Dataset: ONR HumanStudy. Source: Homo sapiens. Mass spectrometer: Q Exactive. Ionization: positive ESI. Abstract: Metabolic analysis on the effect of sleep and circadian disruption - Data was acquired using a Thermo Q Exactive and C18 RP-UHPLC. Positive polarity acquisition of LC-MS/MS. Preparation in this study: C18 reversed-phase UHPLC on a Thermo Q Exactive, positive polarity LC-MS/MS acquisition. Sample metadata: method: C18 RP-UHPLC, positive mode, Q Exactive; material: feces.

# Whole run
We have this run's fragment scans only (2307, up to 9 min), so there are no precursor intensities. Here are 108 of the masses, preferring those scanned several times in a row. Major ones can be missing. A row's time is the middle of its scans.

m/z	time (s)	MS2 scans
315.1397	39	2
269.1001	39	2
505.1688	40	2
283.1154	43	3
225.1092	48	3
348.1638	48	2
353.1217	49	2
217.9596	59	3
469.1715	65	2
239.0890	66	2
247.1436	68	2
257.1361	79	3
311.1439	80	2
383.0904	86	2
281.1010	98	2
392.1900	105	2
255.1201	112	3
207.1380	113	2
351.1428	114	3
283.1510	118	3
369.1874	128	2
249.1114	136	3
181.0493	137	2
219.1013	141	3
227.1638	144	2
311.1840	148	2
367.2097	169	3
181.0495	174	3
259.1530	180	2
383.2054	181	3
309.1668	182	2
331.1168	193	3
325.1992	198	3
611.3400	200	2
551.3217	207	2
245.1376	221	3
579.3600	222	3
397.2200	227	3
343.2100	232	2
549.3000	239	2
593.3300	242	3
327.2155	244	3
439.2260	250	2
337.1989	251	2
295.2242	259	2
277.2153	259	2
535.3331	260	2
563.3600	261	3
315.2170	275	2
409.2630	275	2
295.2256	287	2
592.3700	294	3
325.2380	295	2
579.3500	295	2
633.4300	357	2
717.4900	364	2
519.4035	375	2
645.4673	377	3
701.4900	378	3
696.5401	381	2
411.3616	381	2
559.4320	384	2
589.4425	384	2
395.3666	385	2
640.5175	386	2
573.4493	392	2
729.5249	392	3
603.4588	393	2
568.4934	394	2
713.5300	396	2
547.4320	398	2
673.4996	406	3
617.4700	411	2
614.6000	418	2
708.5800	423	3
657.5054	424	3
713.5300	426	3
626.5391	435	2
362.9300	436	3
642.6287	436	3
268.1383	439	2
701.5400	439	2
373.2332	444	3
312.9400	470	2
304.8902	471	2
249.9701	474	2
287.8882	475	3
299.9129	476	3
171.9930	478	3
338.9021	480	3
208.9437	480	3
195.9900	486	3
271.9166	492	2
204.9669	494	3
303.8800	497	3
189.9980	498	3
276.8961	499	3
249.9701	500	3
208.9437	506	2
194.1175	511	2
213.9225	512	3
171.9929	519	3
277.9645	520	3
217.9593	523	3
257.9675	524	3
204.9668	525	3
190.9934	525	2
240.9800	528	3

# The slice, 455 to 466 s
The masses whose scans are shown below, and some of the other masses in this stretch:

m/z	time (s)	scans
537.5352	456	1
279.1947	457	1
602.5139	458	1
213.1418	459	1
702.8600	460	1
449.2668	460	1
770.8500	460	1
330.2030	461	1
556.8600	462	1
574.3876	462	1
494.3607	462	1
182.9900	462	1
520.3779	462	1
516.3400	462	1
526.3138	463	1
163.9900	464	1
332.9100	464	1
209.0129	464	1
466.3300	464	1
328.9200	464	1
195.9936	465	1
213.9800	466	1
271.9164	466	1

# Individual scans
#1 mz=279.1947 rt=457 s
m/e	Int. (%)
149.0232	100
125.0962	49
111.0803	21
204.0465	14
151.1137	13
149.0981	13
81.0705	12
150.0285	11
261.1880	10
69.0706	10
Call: Fragment formulas: 111.0803 C7H11O+, 81.0705 C6H9+, 69.0706 C5H9+. Ion formula C17H27O3+; adduct and structure open.

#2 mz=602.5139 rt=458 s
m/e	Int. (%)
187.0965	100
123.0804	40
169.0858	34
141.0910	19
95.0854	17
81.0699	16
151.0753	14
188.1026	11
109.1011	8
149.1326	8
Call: Candidate ion formulas, none certain: C38H68NO4+, score 0.60. Top candidate: [M+NH4]+ of C38H64O4. If C38H68NO4+: fragment formulas: 187.0965 C9H15O4+, 169.0858 C9H13O3+, 141.0910 C8H13O2+. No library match.

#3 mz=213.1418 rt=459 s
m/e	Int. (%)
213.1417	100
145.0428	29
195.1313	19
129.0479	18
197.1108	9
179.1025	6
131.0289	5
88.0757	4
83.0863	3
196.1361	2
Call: Mass differences fit H2O to 195.1313. By mass alone: 83.0863 C6H11+. No confident formula. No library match.

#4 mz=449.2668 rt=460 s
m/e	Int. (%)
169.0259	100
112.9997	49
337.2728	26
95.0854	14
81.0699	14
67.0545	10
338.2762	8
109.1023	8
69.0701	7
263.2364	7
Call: Likely formula C22H41O7P ([M+H]+, ion C22H42O7P+). Class: Glycerophospholipids.
Ranked candidates for C22H41O7P [M+H]+: 0.44 CCCCCC=CCC=CCCCCCCCC(=O)OCC(O)COP(=O)(O)OC | 0.05 CCCCCC=CCC=CCCCCCCCC(=O)OC(CO)COP(=O)(O)OC (in silico) | 0.51 something else

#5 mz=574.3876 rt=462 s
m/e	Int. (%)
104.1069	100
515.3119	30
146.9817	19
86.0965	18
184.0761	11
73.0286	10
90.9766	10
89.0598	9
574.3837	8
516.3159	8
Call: Tentative: LPC 20:0 (C28H58NO7P, [M+Na]+).

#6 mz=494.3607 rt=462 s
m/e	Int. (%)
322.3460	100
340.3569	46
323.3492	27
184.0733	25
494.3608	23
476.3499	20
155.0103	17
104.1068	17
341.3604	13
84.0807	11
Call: The precursor loses H2O (water) to 476.3499. C25H52NO6P, [M+H]+: LPE O-20:1 or an isomer (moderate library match). The chain is known only by its carbons and double bonds.

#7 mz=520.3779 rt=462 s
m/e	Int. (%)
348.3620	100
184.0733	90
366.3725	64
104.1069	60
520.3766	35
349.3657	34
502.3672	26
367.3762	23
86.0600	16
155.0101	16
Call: Ion formula C27H55NO6P+; adduct and structure open.

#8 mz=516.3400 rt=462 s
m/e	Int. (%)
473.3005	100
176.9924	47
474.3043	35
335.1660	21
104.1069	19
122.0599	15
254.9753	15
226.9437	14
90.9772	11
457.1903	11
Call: Comes out with scan 6, and the two masses fit one molecule, C25H52NO6P, as [M+H]+ there and [M+Na]+ here. [M+Na]+ of LPE O-20:1, C25H52NO6P. Another ion of the same compound would help confirm this.

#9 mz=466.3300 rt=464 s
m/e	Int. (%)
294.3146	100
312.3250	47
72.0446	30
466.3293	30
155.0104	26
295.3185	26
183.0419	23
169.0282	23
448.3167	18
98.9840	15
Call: Likely formula C23H48NO6P ([M+H]+, ion C23H49NO6P+).

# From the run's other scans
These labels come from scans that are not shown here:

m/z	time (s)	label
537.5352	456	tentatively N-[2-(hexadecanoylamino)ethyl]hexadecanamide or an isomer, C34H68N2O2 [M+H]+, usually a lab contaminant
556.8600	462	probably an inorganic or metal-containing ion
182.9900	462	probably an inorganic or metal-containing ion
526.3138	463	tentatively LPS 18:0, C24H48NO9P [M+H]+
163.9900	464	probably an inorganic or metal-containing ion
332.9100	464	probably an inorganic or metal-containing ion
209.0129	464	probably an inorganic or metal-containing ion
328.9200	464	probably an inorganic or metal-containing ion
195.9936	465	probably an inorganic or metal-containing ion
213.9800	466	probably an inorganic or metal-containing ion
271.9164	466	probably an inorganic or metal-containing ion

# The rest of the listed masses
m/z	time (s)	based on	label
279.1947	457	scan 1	probably C17H27O3+
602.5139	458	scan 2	no label
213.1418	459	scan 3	no label
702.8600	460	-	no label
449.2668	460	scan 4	probably C22H41O7P [M+H]+
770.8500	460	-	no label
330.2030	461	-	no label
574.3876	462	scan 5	tentatively LPC 20:0 or an isomer, C28H58NO7P [M+Na]+
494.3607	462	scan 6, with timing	probably [M+H]+ of the molecule that gives 516.3400 (likely LPE O-20:1)
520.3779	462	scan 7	C27H55NO6P+
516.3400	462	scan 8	likely LPE O-20:1, C25H52NO6P [M+Na]+
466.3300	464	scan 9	probably C23H48NO6P [M+H]+

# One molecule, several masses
- At 462 s, 2 masses probably come from one molecule, likely LPE O-20:1 (C25H52NO6P): 516.3400 [M+Na]+ and 494.3607 [M+H]+.